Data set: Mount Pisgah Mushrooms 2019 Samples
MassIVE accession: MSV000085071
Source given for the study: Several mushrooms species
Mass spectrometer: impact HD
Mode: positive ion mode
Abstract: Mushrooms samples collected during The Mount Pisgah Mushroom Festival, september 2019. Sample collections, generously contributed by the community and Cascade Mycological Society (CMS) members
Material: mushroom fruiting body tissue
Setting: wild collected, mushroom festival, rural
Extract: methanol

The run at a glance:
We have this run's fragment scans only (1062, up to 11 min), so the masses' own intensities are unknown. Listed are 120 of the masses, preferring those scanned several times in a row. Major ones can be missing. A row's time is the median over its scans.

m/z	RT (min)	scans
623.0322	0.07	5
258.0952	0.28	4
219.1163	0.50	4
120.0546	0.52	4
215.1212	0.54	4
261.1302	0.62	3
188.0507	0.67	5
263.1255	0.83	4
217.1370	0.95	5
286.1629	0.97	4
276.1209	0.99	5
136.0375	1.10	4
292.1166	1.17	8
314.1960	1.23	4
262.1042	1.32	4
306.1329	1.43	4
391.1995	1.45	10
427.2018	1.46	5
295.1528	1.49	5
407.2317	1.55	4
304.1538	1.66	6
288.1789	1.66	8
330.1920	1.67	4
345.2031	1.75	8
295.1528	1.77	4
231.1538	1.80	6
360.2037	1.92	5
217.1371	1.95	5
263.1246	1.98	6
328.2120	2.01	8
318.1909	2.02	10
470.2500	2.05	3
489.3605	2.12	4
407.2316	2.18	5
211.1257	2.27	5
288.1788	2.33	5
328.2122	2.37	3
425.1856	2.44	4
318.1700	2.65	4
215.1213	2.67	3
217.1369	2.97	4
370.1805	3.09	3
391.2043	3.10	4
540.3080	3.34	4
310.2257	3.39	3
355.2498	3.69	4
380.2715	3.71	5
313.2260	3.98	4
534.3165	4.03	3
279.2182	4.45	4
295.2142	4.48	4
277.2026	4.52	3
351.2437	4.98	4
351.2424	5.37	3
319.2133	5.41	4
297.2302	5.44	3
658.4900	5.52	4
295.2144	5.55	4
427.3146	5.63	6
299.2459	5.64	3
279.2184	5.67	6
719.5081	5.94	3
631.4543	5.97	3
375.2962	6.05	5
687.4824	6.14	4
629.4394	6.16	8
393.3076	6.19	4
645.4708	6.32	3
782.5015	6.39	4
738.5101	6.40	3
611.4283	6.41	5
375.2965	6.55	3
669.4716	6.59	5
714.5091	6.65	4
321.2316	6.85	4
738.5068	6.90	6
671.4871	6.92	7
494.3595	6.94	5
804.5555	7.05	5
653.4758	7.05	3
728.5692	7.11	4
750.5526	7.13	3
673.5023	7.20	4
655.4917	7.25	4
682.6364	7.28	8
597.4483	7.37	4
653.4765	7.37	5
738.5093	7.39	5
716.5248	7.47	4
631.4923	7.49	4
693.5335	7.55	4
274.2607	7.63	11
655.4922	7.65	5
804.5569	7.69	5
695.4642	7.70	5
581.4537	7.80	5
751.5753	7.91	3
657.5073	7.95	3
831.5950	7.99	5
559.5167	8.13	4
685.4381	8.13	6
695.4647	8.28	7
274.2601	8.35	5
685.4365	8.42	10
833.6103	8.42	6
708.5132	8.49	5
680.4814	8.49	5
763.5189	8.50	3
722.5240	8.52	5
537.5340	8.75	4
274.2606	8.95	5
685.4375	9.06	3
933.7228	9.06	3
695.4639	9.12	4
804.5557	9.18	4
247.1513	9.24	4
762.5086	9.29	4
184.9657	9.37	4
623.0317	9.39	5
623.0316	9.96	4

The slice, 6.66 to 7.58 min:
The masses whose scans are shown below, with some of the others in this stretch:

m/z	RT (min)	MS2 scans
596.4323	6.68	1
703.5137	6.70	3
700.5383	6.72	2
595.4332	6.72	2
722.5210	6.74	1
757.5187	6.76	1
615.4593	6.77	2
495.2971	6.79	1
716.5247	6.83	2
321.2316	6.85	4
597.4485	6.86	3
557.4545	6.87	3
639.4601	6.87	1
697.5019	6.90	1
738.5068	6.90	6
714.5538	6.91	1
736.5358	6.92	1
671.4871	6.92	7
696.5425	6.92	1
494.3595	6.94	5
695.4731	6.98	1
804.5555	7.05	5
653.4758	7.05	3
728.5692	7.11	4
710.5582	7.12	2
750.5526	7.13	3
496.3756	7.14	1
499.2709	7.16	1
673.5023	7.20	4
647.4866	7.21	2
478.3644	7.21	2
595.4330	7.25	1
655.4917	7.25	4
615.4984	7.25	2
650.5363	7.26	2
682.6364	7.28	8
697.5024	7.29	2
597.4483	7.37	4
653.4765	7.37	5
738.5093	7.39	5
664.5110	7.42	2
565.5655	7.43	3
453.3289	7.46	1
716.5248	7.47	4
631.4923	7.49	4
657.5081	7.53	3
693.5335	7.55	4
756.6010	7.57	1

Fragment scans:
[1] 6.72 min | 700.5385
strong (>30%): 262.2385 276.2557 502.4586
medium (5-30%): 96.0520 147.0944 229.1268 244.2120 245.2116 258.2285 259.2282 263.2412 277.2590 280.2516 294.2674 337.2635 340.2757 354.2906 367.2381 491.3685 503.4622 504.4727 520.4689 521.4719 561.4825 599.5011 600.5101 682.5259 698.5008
Tentatively the lipid HexCer 33:2;O3 (C39H73NO9, [M+H]+).

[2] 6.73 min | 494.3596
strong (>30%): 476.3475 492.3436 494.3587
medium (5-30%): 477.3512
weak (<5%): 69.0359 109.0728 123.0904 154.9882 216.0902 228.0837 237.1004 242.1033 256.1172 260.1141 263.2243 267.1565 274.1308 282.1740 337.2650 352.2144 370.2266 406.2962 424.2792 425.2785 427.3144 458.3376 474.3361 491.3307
Mass differences fit H2O to 476.3475. Formula candidates: C27H48N3O5+, score 0.71. Top candidate: [M+H]+ of C27H47N3O5. If C27H48N3O5+: fragment formulas: 476.3475 C27H46N3O4+, 458.3376 C27H44N3O3+, 424.2792 C22H38N3O5+, 406.2962 C24H40NO4+, 242.1033 C11H16NO5+. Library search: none.

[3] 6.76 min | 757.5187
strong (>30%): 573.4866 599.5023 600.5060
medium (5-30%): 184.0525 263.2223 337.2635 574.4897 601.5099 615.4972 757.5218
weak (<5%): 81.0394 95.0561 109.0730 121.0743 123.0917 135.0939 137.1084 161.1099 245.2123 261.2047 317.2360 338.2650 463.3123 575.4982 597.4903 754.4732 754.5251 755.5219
Tentative composition C41H75NO9P+. What was isolated is the M+1 isotope of that ion. (p = 0.51)

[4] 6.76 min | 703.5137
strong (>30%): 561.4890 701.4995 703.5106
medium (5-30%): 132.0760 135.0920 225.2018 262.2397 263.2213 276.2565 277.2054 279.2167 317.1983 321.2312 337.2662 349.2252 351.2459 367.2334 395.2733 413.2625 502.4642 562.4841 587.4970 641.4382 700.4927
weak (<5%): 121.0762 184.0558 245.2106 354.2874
Small ions: 135.0920 C8H11N2+, 121.0762 C7H9N2+. Formula: undetermined. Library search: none.

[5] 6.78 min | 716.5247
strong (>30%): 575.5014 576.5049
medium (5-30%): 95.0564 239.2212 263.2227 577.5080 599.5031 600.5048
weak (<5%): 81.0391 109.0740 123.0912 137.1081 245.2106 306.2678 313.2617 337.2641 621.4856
[M+H]+ of PE 34:2, C39H74NO8P (rule-based lipid annotation). Only the total of carbons and double bonds is known.
Annotated peaks:
- 621.4856 C34H70O7P+ (loss of C5H5NO)
- 575.5014 C37H67O4+
- 263.2227 C14H31O4+

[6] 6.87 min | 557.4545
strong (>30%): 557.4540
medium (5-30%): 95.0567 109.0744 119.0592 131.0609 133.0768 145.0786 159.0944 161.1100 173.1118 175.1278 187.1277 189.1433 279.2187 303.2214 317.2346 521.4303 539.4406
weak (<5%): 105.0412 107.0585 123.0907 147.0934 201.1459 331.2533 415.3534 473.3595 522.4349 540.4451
Mass differences fit H2O to 539.4406, 2 H2O to 521.4303. Formula: undetermined. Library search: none.

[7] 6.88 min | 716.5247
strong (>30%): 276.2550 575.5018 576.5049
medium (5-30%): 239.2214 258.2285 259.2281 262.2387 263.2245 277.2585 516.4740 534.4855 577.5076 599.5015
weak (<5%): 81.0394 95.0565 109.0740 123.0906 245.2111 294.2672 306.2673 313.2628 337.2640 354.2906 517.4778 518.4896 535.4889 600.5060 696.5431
Level 3: PE 34:2 | C39H74NO8P | [M+H]+.
Annotated peaks:
- 575.5018 C37H67O4+
- 534.4855 C34H64NO3+
- 262.2387 C14H32NO3+
- 259.2281 C15H31O3+

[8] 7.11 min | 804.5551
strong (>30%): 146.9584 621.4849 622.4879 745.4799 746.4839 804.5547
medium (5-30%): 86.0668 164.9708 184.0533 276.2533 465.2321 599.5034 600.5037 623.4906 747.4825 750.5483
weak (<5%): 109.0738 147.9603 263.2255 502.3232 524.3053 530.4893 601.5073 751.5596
Tentatively the lipid PC 36:4 (C44H80NO8P, [M+Na]+). This scan alone may not settle the call. (p = 0.58).
Annotated peaks:
- 804.5547 precursor
- 745.4799 C41H71NaO8P+ (loss of C3H9N)
- 276.2533 C15H34NO3+
- 164.9708 C5H3NaO3P+

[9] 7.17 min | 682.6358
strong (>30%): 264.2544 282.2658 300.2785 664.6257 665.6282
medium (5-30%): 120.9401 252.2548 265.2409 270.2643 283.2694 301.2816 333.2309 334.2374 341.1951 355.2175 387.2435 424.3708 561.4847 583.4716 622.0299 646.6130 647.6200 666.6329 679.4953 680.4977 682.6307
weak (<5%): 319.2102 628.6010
Tentative composition C42H84NO5+. Some main peaks are unassigned, so the spectrum may be mixed.

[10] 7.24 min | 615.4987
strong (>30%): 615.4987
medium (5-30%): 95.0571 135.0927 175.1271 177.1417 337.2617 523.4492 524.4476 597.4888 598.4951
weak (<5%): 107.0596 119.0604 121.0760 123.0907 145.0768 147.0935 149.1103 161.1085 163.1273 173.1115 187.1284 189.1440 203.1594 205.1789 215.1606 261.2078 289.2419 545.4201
Mass differences fit H2O to 597.4888. Small ions: 121.0760 C7H9N2+, 119.0604 C7H7N2+, 107.0596 C6H7N2+. Formula: undetermined. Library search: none.

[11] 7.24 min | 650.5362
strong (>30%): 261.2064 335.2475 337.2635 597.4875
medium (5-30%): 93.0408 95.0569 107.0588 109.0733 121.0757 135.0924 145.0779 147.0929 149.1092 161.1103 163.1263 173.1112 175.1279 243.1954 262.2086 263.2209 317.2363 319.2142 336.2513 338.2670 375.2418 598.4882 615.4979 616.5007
Mass differences fit H2O + NH3 to 615.4979. Small ions: 121.0757 C7H9N2+. Formula: undetermined. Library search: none.

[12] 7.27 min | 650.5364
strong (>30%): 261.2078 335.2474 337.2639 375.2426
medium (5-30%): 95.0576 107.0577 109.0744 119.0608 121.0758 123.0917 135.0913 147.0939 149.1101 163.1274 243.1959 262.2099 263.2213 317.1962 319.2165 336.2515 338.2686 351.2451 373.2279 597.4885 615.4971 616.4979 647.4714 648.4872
Mass differences fit H2O + NH3 to 615.4971. Small ions: 135.0913 C8H11N2+, 123.0917 C7H11N2+, 121.0758 C7H9N2+, 119.0608 C7H7N2+. Formula: undetermined. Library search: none.

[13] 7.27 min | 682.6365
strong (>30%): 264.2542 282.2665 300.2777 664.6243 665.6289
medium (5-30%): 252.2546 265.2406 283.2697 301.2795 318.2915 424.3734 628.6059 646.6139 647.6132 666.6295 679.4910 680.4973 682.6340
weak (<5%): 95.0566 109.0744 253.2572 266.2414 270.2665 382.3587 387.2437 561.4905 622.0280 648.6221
Tentative composition C42H84NO5+. Some main peaks are unassigned, so the spectrum may be mixed.

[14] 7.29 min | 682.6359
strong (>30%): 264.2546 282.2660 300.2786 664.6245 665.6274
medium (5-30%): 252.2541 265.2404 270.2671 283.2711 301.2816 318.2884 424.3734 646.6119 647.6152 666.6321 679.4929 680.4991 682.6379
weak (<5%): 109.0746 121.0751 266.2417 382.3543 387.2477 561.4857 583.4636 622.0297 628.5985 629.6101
Tentative composition C42H84NO5+.

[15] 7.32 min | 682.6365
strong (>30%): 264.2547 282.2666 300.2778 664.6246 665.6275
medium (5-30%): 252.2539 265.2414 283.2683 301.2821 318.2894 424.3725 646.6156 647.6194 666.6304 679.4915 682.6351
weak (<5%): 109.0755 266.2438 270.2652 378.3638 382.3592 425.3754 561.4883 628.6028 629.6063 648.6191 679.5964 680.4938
Tentative composition C42H84NO5+. Some main peaks are unassigned, so the spectrum may be mixed.

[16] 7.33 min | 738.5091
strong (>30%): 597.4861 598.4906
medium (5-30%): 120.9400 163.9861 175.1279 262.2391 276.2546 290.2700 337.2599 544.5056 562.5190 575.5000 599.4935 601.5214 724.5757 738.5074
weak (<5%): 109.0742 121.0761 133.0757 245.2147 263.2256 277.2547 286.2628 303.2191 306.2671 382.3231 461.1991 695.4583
Fragments are those of a phosphatidylethanolamine. Mass fits PE 36:5, C41H72NO8P, as [M+H]+. Sum composition; the individual chains are not resolved.
Annotated peaks:
- 738.5074 precursor
- 601.5214 C39H69O4+
- 562.5190 C36H68NO3+
- 290.2700 C16H36NO3+
- 276.2546 C15H34NO3+
- 262.2391 C14H32NO3+

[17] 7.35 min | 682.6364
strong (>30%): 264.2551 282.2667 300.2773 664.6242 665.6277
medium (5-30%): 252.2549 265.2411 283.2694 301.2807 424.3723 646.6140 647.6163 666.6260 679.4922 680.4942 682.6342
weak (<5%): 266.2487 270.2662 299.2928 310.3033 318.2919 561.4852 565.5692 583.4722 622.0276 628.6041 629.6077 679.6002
Tentative composition C42H84NO5+. Some main peaks are unassigned, so the spectrum may be mixed.

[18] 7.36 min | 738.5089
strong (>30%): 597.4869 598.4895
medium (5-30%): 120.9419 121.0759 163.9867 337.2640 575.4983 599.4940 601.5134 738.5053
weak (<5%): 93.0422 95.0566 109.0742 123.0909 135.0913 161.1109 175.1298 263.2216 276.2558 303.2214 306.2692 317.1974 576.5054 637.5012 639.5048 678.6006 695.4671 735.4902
PE 36:5, C41H72NO8P, [M+H]+; phosphatidylethanolamine by its class-specific fragments.
Annotated peaks:
- 738.5053 precursor
- 695.4671 C39H68O8P+ (loss of C2H5N)
- 597.4869 C39H65O4+
- 263.2216 C14H31O4+

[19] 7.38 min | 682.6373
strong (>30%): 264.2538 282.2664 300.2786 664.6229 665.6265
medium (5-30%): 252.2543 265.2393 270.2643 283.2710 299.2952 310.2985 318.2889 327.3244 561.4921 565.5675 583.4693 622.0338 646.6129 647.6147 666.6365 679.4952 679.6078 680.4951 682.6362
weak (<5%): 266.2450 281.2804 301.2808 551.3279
Tentative composition C42H84NO5+.

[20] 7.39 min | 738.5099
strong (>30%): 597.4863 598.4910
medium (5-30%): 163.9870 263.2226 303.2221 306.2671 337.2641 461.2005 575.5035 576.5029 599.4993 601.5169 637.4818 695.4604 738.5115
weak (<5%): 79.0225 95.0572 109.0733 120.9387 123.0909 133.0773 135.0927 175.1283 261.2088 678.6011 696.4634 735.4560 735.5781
Tentative composition C41H73NO8P+.

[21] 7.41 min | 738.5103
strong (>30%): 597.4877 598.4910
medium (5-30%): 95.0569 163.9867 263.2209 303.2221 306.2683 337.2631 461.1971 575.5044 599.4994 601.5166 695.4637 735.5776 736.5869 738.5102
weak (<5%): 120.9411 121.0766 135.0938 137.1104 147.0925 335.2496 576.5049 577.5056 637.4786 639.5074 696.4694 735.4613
Tentatively the lipid PE 34:2 (C39H74NO8P, [M+Na]+). This ion alone may not settle the call. (p = 0.63).
Annotated peaks:
- 738.5102 precursor
- 695.4637 C37H69NaO8P+ (loss of C2H5N)
- 601.5166 C37H70NaO4+
- 599.4994 C37H68NaO4+
- 575.5044 C37H67O4+
- 263.2209 C14H31O4+

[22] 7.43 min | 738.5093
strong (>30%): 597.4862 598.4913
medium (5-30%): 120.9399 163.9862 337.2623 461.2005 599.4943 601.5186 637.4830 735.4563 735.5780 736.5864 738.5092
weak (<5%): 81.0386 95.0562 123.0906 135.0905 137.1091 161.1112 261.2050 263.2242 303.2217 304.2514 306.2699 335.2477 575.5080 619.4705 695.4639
Probably PE 34:2, C39H74NO8P, as [M+Na]+. This ion alone may not settle the call. (p = 0.77).
Annotated peaks:
- 738.5092 precursor
- 695.4639 C37H69NaO8P+ (loss of C2H5N)
- 601.5186 C37H70NaO4+

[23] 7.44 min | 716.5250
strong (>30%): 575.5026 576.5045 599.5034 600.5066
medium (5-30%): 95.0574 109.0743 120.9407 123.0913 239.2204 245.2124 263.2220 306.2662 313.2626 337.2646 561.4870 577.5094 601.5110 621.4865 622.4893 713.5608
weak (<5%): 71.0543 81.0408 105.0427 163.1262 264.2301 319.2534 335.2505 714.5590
Comes out with scan 22, and together they fit one molecule, C39H74NO8P, as [M+Na]+ there and [M+H]+ here. PE 34:2, C39H74NO8P, [M+H]+; phosphatidylethanolamine by its class-specific fragments.
Annotated peaks:
- 621.4865 C34H70O7P+ (loss of C5H5NO)
- 575.5026 C37H67O4+
- 561.4870 C36H65O4+
- 263.2220 C14H31O4+
- 245.2124 C14H29O3+

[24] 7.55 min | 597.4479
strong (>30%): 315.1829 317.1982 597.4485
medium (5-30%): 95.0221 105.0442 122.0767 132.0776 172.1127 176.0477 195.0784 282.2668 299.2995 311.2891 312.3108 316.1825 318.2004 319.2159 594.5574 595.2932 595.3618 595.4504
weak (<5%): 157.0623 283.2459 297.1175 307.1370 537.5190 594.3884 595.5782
Small ions: 172.1127 C12H14N+, 105.0442 C6H5N2+. Formula: undetermined. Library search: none.

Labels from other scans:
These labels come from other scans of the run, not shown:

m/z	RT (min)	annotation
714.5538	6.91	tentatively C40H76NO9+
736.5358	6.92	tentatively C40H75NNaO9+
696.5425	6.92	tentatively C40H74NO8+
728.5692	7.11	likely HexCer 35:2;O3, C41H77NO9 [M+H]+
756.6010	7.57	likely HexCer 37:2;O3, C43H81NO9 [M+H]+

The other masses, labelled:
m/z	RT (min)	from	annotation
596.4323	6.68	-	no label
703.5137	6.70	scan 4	no label
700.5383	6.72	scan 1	tentatively HexCer 33:2;O3, C39H73NO9 [M+H]+
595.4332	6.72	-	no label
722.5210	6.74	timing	probably [M+Na]+ of the molecule that gives 700.5383 (tentatively HexCer 33:2;O3)
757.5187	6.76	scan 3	perhaps an isotope peak of C41H75NO9P+
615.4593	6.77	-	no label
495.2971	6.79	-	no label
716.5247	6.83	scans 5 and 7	PE 34:2, C39H74NO8P [M+H]+
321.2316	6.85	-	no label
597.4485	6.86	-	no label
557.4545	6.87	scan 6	no label
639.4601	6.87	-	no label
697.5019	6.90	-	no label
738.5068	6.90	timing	probably [M+Na]+ of the molecule that gives 716.5247 (PE 34:2)
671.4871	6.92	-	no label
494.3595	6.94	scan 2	no label
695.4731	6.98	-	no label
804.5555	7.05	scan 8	tentatively PC 36:4, C44H80NO8P [M+Na]+
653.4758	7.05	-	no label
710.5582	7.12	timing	probably [M+H-H2O]+ of the molecule that gives 728.5692 (likely HexCer 35:2;O3)
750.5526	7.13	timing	probably [M+Na]+ of the molecule that gives 728.5692 (likely HexCer 35:2;O3)
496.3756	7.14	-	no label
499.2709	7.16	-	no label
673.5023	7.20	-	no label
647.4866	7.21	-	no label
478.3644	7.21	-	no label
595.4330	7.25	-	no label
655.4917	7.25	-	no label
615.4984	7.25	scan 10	no label
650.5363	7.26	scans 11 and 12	no label
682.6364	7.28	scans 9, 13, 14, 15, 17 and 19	tentatively C42H84NO5+ (the spectrum may be mixed)
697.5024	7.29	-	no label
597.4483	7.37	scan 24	no label
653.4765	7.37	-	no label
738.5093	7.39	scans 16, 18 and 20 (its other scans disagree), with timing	PE 36:5, C41H72NO8P [M+H]+, though it may just be [M+Na]+ of the molecule that gives 716.5248 (PE 34:2)
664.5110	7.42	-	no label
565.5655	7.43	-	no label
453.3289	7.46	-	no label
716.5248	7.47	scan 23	PE 34:2, C39H74NO8P [M+H]+
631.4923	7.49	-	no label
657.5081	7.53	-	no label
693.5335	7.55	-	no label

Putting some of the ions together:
- At 6.72 min, 2 masses probably come from one molecule, tentatively HexCer 33:2;O3 (C39H73NO9): 700.5383 [M+H]+ and 722.5210 [M+Na]+.
- At 6.83 min, 2 masses probably come from one molecule, PE 34:2 (C39H74NO8P): 716.5247 [M+H]+ and 738.5068 [M+Na]+.
- At 7.11 min, 3 masses probably come from one molecule, likely HexCer 35:2;O3 (C41H77NO9): 728.5692 [M+H]+, 750.5526 [M+Na]+ and 710.5582 [M+H-H2O]+.